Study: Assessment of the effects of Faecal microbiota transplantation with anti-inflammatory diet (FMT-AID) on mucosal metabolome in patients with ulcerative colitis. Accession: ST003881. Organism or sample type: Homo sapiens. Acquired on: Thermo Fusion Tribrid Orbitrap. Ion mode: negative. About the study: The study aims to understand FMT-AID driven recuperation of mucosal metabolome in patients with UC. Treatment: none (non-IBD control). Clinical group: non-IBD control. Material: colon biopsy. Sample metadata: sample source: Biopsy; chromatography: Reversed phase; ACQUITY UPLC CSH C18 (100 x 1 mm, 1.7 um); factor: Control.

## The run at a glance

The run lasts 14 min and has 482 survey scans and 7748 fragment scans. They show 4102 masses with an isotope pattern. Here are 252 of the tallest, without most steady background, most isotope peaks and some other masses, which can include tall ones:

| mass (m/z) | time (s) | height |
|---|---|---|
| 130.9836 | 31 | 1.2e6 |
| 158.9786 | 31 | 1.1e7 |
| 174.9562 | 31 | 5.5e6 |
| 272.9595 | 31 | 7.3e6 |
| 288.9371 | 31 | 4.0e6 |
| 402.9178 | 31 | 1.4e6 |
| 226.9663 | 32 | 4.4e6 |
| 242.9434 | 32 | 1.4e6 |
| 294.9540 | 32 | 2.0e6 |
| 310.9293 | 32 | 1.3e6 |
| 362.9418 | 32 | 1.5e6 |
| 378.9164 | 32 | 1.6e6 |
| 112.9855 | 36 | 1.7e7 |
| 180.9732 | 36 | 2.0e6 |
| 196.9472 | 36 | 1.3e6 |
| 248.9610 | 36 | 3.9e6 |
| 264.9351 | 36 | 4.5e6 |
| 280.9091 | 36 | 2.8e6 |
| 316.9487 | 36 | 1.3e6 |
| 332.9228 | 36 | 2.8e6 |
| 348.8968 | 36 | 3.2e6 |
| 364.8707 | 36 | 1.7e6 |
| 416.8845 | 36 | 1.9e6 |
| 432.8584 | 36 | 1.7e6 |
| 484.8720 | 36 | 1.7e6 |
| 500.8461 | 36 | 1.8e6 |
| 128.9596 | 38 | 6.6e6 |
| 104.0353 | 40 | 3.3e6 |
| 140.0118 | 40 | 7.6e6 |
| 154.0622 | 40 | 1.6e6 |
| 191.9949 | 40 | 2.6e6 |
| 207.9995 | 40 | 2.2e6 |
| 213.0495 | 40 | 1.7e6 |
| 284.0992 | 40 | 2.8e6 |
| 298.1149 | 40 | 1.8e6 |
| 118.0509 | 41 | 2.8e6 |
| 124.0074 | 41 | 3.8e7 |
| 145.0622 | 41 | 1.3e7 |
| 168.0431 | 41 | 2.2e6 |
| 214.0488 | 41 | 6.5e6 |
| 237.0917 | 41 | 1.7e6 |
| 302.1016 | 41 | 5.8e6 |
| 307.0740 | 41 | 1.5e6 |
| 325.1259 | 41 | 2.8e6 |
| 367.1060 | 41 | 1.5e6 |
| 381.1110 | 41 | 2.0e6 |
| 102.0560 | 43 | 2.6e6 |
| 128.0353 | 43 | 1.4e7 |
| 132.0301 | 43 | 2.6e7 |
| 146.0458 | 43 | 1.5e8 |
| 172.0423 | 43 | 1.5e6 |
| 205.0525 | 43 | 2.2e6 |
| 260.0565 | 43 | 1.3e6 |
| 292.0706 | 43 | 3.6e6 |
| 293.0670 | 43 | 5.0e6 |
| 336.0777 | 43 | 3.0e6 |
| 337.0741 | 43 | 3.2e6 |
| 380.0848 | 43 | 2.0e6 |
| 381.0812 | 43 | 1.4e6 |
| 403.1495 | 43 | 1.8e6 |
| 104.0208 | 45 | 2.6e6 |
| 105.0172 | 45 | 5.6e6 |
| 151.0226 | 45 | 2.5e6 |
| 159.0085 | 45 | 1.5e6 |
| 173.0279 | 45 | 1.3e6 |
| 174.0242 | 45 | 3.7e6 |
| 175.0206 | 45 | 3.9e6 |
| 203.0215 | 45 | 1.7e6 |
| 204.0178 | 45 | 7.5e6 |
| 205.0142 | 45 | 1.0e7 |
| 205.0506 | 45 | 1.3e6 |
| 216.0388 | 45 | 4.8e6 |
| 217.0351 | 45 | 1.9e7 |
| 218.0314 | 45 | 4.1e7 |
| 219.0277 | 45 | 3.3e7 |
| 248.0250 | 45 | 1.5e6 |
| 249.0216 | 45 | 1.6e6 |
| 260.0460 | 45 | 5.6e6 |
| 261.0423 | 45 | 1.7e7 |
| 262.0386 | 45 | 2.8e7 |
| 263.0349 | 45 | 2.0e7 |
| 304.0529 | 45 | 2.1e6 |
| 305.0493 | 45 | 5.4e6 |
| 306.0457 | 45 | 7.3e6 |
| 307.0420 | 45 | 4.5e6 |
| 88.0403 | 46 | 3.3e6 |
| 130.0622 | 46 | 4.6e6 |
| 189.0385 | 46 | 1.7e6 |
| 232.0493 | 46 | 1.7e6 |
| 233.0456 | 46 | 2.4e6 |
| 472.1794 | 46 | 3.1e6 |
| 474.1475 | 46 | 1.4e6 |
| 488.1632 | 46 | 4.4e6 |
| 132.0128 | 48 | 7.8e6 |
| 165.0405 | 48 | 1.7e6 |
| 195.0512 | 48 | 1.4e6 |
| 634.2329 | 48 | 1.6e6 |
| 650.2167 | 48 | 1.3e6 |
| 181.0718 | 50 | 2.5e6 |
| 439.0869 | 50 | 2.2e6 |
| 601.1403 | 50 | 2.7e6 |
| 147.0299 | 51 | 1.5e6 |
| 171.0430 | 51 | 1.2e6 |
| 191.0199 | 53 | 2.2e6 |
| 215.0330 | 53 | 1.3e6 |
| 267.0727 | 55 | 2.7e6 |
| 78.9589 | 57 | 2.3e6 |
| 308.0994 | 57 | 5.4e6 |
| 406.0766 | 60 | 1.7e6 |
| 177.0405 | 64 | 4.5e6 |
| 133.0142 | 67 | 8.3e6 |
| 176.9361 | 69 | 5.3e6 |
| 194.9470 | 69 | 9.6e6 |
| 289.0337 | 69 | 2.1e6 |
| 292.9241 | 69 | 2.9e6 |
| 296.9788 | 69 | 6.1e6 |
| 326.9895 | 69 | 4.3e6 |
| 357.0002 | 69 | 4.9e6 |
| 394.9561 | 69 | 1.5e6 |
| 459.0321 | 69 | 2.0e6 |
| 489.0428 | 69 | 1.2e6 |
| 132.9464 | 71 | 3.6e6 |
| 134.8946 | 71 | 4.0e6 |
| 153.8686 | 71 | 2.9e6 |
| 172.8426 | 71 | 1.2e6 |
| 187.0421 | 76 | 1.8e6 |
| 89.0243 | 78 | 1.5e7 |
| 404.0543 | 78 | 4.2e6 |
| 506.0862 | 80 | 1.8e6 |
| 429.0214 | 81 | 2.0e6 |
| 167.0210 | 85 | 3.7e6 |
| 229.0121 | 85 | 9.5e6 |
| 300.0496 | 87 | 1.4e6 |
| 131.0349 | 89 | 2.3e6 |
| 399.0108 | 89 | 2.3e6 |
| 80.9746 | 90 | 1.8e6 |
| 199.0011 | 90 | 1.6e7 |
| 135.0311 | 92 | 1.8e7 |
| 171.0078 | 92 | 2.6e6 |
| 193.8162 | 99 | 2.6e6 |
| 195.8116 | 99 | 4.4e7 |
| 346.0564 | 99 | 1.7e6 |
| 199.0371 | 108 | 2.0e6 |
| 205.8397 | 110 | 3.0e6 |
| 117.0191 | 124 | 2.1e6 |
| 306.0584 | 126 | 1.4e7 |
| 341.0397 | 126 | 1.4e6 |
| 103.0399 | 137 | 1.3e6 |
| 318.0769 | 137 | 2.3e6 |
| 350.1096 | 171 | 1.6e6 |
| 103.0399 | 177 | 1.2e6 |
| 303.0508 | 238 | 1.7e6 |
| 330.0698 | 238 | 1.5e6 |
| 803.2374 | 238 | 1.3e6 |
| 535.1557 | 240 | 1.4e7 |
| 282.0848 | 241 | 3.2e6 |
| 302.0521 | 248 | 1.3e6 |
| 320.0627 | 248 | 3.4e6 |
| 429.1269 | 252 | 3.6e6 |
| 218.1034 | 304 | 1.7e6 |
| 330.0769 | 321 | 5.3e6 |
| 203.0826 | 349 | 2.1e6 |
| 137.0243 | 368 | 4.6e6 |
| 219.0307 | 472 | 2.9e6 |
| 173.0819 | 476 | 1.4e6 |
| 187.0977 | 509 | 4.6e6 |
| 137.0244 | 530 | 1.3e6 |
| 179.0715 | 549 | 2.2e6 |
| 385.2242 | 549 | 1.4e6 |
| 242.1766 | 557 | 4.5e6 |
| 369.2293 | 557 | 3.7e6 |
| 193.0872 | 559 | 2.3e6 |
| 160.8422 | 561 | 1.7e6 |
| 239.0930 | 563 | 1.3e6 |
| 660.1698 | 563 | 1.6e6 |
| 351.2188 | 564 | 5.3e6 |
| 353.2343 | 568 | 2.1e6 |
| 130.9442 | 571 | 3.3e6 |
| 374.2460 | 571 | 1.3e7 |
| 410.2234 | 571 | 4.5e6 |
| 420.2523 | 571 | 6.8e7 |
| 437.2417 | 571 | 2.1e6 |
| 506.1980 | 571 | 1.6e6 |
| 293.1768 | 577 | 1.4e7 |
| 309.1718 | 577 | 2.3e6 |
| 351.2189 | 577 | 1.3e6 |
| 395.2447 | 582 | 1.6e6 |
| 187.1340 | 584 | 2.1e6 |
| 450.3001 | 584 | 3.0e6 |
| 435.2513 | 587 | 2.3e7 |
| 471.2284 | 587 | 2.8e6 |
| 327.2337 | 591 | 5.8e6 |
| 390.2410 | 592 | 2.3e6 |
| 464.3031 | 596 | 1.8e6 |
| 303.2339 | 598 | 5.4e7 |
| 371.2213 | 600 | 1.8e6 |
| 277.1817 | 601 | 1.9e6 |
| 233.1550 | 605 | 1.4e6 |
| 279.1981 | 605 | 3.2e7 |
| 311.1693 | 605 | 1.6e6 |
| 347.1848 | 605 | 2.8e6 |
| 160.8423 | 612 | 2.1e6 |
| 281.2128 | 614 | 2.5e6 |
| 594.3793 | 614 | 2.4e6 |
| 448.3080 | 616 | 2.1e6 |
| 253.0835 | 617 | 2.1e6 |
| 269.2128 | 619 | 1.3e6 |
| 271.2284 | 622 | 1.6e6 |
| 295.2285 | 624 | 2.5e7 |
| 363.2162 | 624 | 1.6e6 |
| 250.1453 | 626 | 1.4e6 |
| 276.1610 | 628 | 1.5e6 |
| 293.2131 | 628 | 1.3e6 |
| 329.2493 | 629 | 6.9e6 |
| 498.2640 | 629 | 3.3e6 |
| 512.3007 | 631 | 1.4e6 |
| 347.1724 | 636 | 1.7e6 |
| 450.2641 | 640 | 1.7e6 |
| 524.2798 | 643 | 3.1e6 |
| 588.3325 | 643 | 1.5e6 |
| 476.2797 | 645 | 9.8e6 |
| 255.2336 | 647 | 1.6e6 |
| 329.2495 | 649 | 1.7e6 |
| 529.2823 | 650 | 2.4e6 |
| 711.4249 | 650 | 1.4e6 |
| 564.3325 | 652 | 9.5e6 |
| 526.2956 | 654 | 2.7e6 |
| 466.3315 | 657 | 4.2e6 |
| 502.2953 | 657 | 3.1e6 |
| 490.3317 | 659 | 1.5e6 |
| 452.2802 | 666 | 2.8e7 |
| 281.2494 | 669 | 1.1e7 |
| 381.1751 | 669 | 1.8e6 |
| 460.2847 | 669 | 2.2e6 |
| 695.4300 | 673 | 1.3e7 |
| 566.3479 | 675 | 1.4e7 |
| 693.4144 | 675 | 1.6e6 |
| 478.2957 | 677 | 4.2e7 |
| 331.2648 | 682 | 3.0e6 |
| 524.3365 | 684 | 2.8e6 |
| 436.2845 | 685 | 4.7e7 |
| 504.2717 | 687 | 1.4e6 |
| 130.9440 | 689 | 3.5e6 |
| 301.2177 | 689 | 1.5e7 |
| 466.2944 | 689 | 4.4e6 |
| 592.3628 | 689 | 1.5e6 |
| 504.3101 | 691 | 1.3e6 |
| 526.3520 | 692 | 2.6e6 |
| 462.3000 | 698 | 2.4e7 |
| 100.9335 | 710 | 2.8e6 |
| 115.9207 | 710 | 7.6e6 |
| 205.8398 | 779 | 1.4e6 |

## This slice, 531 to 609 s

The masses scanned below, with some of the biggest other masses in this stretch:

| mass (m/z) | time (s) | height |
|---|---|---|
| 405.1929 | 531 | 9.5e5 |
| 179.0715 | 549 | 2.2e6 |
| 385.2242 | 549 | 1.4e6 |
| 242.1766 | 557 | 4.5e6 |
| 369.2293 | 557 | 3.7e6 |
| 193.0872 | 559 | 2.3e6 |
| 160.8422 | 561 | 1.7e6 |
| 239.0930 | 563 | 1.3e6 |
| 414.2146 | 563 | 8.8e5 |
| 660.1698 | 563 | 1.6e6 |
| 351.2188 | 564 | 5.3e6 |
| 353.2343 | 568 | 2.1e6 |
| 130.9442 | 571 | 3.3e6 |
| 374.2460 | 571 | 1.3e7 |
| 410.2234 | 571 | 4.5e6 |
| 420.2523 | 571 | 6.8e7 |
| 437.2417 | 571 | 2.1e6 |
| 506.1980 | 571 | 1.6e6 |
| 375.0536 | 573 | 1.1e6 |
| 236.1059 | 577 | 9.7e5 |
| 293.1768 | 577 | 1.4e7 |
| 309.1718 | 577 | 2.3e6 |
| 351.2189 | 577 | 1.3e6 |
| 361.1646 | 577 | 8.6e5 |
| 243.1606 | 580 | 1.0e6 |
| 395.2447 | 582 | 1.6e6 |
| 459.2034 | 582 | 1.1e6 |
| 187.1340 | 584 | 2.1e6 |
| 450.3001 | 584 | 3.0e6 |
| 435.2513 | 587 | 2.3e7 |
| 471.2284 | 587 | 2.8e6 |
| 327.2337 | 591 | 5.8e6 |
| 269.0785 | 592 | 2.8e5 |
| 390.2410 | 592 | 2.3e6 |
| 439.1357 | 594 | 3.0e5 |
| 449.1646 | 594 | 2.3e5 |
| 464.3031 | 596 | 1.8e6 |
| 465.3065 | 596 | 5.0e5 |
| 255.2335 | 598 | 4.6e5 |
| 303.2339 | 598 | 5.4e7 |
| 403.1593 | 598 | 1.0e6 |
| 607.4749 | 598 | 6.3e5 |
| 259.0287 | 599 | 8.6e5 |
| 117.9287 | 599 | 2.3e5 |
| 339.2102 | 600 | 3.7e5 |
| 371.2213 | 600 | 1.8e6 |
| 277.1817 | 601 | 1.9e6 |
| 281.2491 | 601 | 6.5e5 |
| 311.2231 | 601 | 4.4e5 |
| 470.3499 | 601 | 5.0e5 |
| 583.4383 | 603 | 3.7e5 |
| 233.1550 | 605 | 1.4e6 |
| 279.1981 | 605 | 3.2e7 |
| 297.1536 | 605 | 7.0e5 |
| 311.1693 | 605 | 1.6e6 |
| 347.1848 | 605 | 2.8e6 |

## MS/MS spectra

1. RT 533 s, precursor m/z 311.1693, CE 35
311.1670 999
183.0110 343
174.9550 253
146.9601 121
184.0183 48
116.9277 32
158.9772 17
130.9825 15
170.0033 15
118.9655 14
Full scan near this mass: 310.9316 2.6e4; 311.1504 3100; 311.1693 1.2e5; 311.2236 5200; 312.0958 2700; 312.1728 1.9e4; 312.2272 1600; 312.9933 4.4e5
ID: Ion C17H27O3S-, likely [M-H]- of C17H28O3S; structure open. Estimated probability 0.98.
Possible structures for C17H28O3S [M-H]- (probability):
  4-undecan-3-ylbenzenesulfonic acid, CCCCCCCCC(CC)c1ccc(S(=O)(=O)O)cc1 12%
  4-undecan-6-ylbenzenesulfonic acid, CCCCCC(CCCCC)c1ccc(S(=O)(=O)O)cc1 11%
  4-undecan-2-ylbenzenesulfonic acid, CCCCCCCCCC(C)c1ccc(S(=O)(=O)O)cc1 6%
  C11-LAS, CCCCCCC(CCCC)c1ccc(S(=O)(=O)O)cc1 5%
  something else 66%
Fragment ions:
  183.0110: C8H7O3S- (C9H20 lost)
  184.0183: C8H8O3S-•
  311.1670: C17H27O3S- (precursor)

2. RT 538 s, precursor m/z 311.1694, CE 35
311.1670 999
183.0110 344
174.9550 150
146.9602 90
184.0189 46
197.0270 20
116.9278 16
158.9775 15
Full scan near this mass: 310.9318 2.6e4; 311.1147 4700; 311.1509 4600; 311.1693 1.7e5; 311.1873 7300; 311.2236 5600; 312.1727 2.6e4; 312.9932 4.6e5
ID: Ion C17H27O3S-, likely [M-H]- of C17H28O3S; structure open. Estimated probability 0.99. Likely class: Benzene and substituted derivatives.
Possible structures for C17H28O3S [M-H]- (probability):
  4-undecan-3-ylbenzenesulfonic acid, CCCCCCCCC(CC)c1ccc(S(=O)(=O)O)cc1 12%
  4-undecan-6-ylbenzenesulfonic acid, CCCCCC(CCCCC)c1ccc(S(=O)(=O)O)cc1 11%
  4-undecan-2-ylbenzenesulfonic acid, CCCCCCCCCC(C)c1ccc(S(=O)(=O)O)cc1 6%
  C11-LAS, CCCCCCC(CCCC)c1ccc(S(=O)(=O)O)cc1 5%
  something else 66%
Fragment ions:
  183.0110: C8H7O3S- (C9H20 lost)
  184.0189: C8H8O3S-•
  197.0270: C9H9O3S- (C8H18 lost)
  311.1670: C17H27O3S- (precursor)

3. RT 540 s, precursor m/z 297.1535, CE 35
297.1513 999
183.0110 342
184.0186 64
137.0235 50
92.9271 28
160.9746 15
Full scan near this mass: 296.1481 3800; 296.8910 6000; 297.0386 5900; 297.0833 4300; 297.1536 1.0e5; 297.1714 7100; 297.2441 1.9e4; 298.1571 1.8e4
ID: Ion C16H25O3S-, likely [M-H]- of C16H26O3S; structure open. Estimated probability 0.97.
Possible structures for C16H26O3S [M-H]- (probability):
  4-decan-3-ylbenzenesulfonic acid, CCCCCCCC(CC)c1ccc(S(=O)(=O)O)cc1 18%
  4-decan-2-ylbenzenesulfonic acid, CCCCCCCCC(C)c1ccc(S(=O)(=O)O)cc1 7%
  4-decylbenzenesulfonic acid, CCCCCCCCCCc1ccc(S(=O)(=O)O)cc1 5%
  4-decan-5-ylbenzenesulfonic acid, CCCCCC(CCCC)c1ccc(S(=O)(=O)O)cc1 4%
  C10-LAS, CCCCCCC(CCC)c1ccc(S(=O)(=O)O)cc1 4%
  something else 62%
Fragment ions:
  137.0235: C7H5O3- (C9H20S lost)
  183.0110: C8H7O3S- (C8H18 lost)
  184.0186: C8H8O3S-•
  297.1513: C16H25O3S- (precursor)

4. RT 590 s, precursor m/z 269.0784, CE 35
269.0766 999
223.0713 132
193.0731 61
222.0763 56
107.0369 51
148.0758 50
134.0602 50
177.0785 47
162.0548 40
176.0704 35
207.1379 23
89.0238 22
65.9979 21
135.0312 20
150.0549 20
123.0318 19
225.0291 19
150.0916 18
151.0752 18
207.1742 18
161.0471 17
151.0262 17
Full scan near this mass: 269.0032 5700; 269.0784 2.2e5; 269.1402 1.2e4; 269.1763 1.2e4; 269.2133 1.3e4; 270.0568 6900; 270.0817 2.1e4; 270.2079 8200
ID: Ion formula C11H13N2O6-; adduct and structure open. Estimated probability 0.99.
Fragment ions:
  65.9979: C3NO-
  89.0238: C3H5O3- (C8H8N2O3 lost)
  107.0369: C6H5NO-•
  123.0318: C6H5NO2-•
  134.0602: C8H8NO- (C3H5NO5 lost)
  135.0312: C7H5NO2-•
  148.0758: C9H10NO- (C2H3NO5 lost)
  150.0549: C8H8NO2- (C3H5NO4 lost)
  150.0916: C9H12NO- (C2HNO5 lost)
  151.0262: C7H5NO3-•
  151.0752: C9H11O2- (C2H2N2O4 lost)
  161.0471: C9H7NO2-•
  162.0548: C9H8NO2- (C2H5NO4 lost)
  176.0704: C10H10NO2- (CH3NO4 lost)
  177.0785: C10H11NO2-•
  193.0731: C10H11NO3-•
  223.0713: C10H11N2O4- (CH2O2 lost)
  269.0766: C11H13N2O6- (precursor)

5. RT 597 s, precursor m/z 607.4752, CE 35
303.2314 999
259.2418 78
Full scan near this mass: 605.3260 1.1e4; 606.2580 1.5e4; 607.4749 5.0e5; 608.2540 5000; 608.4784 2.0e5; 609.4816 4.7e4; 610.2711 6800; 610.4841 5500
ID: Ion formula C40H63O4-; adduct and structure open. Estimated probability 1.00.
Fragment ions:
  259.2418: C19H31-
  303.2314: C20H31O2-

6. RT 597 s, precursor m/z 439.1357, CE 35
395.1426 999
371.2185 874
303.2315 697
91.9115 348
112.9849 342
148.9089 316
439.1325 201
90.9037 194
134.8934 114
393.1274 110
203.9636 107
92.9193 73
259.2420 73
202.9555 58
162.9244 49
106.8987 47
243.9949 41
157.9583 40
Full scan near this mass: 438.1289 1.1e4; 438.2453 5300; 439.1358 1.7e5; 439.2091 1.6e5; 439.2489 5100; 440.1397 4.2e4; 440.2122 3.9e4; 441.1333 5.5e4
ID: Mass differences fit CO2 to 395.1426. The spectrum may be mixed.

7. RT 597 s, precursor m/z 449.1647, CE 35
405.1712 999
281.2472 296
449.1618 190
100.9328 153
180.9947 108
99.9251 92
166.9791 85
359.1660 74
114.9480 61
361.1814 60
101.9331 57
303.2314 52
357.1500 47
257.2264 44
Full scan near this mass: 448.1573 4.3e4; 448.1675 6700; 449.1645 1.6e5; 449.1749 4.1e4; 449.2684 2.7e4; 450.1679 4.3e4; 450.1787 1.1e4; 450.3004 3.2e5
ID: Mass differences fit CO2 to 405.1712. Tentative formulas, best first: C23H29O7S- 0.30.

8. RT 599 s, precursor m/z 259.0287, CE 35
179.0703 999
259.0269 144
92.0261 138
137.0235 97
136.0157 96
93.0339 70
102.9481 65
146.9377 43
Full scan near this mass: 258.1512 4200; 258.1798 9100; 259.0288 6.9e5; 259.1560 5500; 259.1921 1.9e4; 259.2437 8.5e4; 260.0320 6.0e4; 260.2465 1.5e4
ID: [M-H]- of C10H12O6S, probably propyl 4-hydroxybenzoate sulfate, CCCOC(=O)c1ccc(OS(=O)(=O)O)cc1. Estimated probability 0.76.
Possible structures for C10H12O6S [M-H]- (probability):
  propyl 4-hydroxybenzoate sulfate, CCCOC(=O)c1ccc(OS(=O)(=O)O)cc1 76%
  something else 24%
Fragment ions:
  92.0261: C6H4O-•
  93.0339: C6H5O- (C4H6O5S lost)
  137.0235: C7H5O3- (C3H6O3S lost)
  179.0703: C10H11O3- (SO3 lost)
  259.0269: C10H11O6S- (precursor)

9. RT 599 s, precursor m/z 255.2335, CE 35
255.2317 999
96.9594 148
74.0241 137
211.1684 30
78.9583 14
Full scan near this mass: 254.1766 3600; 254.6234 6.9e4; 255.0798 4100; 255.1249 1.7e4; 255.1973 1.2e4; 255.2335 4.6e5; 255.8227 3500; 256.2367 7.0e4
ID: Ion formula C16H31O2-; adduct and structure open.

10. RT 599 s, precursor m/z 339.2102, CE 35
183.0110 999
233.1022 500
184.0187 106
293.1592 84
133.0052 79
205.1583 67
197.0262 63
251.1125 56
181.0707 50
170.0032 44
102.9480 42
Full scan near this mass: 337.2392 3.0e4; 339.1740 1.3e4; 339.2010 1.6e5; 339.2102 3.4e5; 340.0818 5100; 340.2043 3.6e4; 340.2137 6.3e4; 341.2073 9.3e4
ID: Ion formula C20H32ClO2-; adduct and structure open. This ion alone may not settle the call.

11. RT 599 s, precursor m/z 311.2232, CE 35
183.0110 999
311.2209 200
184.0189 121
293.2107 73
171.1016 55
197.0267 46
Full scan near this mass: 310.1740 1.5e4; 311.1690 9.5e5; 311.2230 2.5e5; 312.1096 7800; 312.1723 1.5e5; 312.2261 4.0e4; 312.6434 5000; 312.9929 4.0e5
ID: Ion formula C18H31O4-; adduct and structure open. The spectrum may be mixed.

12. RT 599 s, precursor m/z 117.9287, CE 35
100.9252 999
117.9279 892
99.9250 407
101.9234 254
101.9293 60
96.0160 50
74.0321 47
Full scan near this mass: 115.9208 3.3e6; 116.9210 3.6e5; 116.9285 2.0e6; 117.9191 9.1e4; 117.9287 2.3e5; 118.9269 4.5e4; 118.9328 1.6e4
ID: Likely inorganic or metal-containing ion. A better scan would help confirm this. Estimated probability 0.78.

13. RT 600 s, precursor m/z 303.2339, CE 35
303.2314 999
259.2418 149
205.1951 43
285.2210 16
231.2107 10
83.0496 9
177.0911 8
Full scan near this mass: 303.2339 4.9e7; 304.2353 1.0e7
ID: Elutes with scan 10, and together they fit one molecule, C20H32O2, as [M+Cl]- there and [M-H]- here. That would make the ion C20H31O2-.
Fragment ions:
  83.0496: C5H7O-
  177.0911: C11H13O2- (C9H18 lost)
  205.1951: C15H25- (C5H6O2 lost)
  231.2107: C17H27- (C3H4O2 lost)
  259.2418: C19H31- (CO2 lost)
  285.2210: C20H29O- (H2O lost)
  303.2314: C20H31O2- (precursor)

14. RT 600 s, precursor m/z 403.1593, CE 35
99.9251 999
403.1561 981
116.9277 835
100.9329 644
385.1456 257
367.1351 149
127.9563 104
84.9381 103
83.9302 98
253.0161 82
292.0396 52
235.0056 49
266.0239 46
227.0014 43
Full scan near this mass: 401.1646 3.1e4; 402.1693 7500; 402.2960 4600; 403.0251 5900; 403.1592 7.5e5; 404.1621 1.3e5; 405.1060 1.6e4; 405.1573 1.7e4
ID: Likely iron adduct ion: FeC18H34NO3Cl-. Estimated probability 0.53.

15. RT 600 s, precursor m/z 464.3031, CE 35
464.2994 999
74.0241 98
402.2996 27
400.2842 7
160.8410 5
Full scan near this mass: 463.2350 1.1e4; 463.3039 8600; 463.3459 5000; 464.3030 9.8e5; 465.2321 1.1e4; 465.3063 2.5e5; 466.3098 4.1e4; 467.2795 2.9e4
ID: Ion C26H42NO6-, likely [M-H]- of C26H43NO6; structure open. Estimated probability 0.99.
Possible structures for C26H43NO6 [M-H]- (probability):
  glycohyocholic acid, CC(CCC(=O)NCC(=O)O)C1CCC2C3C(O)C(O)C4CC(O)CCC4(C)C3CCC12C 16%
  glycocholic acid, CC(CCC(=O)NCC(=O)O)C1CCC2C3C(O)CC4CC(O)CCC4(C)C3CC(O)C12C 15%
  CC(CCC(=O)NCC(=O)O)C1CCC2C3(O)CCC4CC(O)CCC4(C)C3CC(O)C12C 3%
  something else 66%
Fragment ions:
  74.0241: C2H4NO2-
  400.2842: C25H38NO3- (CH2O2 + H2O lost)
  402.2996: C25H40NO3- (CH2O3 lost)
  464.2994: C26H42NO6- (precursor)

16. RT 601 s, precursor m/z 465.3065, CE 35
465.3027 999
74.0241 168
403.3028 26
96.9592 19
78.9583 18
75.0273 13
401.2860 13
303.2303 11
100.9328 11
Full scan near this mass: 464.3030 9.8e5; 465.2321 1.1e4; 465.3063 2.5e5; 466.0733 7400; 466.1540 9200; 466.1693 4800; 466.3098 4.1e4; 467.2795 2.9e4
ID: [M-H]- of C26H43NO6; probably glycocholic acid, CC(CCC(=O)NCC(=O)O)C1CCC2C3C(O)CC4CC(O)CCC4(C)C3CC(O)C12C or a near isomer. What was isolated is the M+1 isotope of that ion. Estimated probability 0.79.

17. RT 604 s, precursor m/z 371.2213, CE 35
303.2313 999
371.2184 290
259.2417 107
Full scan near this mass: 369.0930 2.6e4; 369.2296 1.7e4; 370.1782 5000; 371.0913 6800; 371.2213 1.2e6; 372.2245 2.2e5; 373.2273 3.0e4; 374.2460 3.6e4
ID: Appears at about the same time as scan 10, and together they fit one molecule, C20H32O2, as [M+Cl]- there and [M-H+HCOONa]- here. Likely the lipid FA 20:4 (C20H32O2, [M-H+HCOONa]-). This ion alone may not settle the call. Estimated probability 0.83.
Fragment ions:
  259.2417: C19H31- (C2HNaO4 lost)
  303.2313: C20H31O2- (CHNaO2 lost)
  371.2184: C21H32NaO4- (precursor)

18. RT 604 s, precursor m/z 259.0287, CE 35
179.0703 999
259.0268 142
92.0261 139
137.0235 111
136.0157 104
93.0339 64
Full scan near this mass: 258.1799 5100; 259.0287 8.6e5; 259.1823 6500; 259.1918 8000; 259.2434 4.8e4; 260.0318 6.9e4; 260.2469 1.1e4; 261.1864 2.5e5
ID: Ion formula C10H11O6S-; adduct and structure open. Estimated probability 1.00.
Fragment ions:
  92.0261: C6H4O-•
  93.0339: C6H5O- (C4H6O5S lost)
  136.0157: C7H4O3-•
  137.0235: C7H5O3- (C3H6O3S lost)
  179.0703: C10H11O3- (SO3 lost)
  259.0268: C10H11O6S- (precursor)

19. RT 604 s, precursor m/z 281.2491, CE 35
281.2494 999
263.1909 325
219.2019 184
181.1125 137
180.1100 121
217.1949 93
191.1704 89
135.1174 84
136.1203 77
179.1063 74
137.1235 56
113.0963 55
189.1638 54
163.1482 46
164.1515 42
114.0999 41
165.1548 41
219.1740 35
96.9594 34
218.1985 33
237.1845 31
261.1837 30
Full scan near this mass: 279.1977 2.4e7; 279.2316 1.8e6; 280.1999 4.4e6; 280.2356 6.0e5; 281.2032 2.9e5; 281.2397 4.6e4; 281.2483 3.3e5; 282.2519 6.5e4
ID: Unknown. The spectrum may be mixed.

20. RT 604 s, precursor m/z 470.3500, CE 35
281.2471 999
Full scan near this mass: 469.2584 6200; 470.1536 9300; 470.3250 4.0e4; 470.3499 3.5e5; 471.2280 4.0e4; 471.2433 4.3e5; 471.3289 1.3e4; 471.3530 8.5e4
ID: Ion formula C26H48NO6-; adduct and structure open. Estimated probability 0.97.
Fragment ions:
  281.2471: C18H33O2- (C8H15NO4 lost)

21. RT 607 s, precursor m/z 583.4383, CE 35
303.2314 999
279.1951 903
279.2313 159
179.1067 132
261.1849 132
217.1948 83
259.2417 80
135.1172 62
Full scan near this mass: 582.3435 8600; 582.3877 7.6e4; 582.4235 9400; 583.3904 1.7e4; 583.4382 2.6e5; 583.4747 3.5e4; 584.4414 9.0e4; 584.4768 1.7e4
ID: Best ion formula, uncertain: C37H59O5-. Estimated probability 0.58.
Fragment ions:
  135.1172: C10H15-
  179.1067: C11H15O2-
  217.1948: C16H25-
  259.2417: C19H31-
  261.1849: C17H25O2-
  279.1951: C17H27O3-
  279.2313: C18H31O2-
  303.2314: C20H31O2-

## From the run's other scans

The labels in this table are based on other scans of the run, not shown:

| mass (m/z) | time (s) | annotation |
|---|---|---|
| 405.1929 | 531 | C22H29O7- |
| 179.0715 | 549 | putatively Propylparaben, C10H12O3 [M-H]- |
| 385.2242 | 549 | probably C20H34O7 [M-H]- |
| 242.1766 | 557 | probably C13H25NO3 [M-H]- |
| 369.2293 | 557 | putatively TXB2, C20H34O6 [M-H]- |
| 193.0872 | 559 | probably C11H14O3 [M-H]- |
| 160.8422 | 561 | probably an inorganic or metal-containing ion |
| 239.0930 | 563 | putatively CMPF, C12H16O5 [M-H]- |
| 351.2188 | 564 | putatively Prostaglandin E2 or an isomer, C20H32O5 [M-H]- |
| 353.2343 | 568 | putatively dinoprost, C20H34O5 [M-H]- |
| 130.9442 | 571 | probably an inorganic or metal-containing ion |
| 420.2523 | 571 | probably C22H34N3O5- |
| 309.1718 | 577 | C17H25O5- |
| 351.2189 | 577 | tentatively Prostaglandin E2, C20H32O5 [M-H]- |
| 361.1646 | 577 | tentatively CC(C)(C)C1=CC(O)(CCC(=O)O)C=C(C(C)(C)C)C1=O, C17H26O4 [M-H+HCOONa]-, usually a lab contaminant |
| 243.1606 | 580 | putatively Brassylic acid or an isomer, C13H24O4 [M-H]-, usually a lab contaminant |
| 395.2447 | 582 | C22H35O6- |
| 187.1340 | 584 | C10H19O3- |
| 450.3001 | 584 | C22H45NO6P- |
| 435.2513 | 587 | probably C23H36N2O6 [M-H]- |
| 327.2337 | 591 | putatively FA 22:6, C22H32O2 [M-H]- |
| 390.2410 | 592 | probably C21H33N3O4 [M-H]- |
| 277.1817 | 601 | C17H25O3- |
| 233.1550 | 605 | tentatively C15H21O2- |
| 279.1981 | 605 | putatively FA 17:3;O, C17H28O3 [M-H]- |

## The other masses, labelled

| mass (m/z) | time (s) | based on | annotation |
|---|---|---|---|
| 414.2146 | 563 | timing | probably [M+NO3]- of the molecule that gives 351.2188 (putatively Prostaglandin E2 or an isomer) |
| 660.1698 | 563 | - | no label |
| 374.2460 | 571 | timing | probably [M-H]- of the molecule that gives 420.2523 (C21H33N3O3) |
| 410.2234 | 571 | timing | probably [M+Cl]- of the molecule that gives 420.2523 (C21H33N3O3) |
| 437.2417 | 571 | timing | probably [M+NO3]- of the molecule that gives 420.2523 (C21H33N3O3) |
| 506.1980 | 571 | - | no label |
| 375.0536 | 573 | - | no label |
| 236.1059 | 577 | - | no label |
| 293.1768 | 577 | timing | probably [M-H]- of the molecule that gives 361.1646 (tentatively CC(C)(C)C1=CC(O)(CCC(=O)O)C=C(C(C)(C)C)C1=O), usually a lab contaminant |
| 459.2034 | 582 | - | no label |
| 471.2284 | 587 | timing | probably [M+Cl]- of the molecule that gives 435.2513 (C23H36N2O6) |
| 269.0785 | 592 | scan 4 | C11H13N2O6- |
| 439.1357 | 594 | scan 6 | no label |
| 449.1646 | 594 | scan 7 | no label |
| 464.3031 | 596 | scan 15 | probably C26H43NO6 [M-H]- |
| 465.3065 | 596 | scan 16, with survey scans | probably an isotope peak of 464.3031 |
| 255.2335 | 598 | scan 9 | probably C16H31O2- |
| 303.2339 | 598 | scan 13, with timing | probably [M-H]- of the molecule that gives 371.2213 (likely FA 20:4) |
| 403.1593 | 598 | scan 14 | probably an iron adduct ion |
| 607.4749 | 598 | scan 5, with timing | probably [2M-H]- of the molecule that gives 371.2213 (likely FA 20:4) |
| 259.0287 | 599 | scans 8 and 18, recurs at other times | likely propyl 4-hydroxybenzoate sulfate, C10H12O6S [M-H]- (perhaps background, or a peak's tail) |
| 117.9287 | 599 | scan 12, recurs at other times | probably an inorganic or metal-containing ion (perhaps background, or a peak's tail) |
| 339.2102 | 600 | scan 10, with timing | probably [M+Cl]- of the molecule that gives 371.2213 (likely FA 20:4) |
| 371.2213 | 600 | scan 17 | likely FA 20:4, C20H32O2 [M-H+HCOONa]- |
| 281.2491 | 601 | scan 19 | no label |
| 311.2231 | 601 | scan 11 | probably C18H31O4- (the spectrum may be mixed) |
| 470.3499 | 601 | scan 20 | C26H48NO6- |
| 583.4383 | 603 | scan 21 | tentatively C37H59O5- |
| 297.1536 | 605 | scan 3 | probably C16H26O3S [M-H]- |
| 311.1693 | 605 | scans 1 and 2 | probably C17H28O3S [M-H]- |
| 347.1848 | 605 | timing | probably [M-H+HCOONa]- of the molecule that gives 279.1981 (putatively FA 17:3;O) |

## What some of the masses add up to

- At 564 s, 2 masses probably come from one molecule, putatively Prostaglandin E2 or an isomer (C20H32O5): 351.2188 [M-H]- and 414.2146 [M+NO3]-.
- At 571 s, 4 masses probably come from one molecule, C21H33N3O3: 420.2523 [M+HCOO]-, 374.2460 [M-H]-, 410.2234 [M+Cl]- and 437.2417 [M+NO3]-.
- At 577 s, 2 masses probably come from one molecule, tentatively CC(C)(C)C1=CC(O)(CCC(=O)O)C=C(C(C)(C)C)C1=O (C17H26O4), usually a lab contaminant: 361.1646 [M-H+HCOONa]- and 293.1768 [M-H]-.
- At 587 s, 2 masses probably come from one molecule, C23H36N2O6: 435.2513 [M-H]- and 471.2284 [M+Cl]-.
- At 600 s, 4 masses probably come from one molecule, likely FA 20:4 (C20H32O2): 371.2213 [M-H+HCOONa]-, 303.2339 [M-H]-, 339.2102 [M+Cl]- and 607.4749 [2M-H]-.
- At 605 s, 2 masses probably come from one molecule, putatively FA 17:3;O (C17H28O3): 279.1981 [M-H]- and 347.1848 [M-H+HCOONa]-.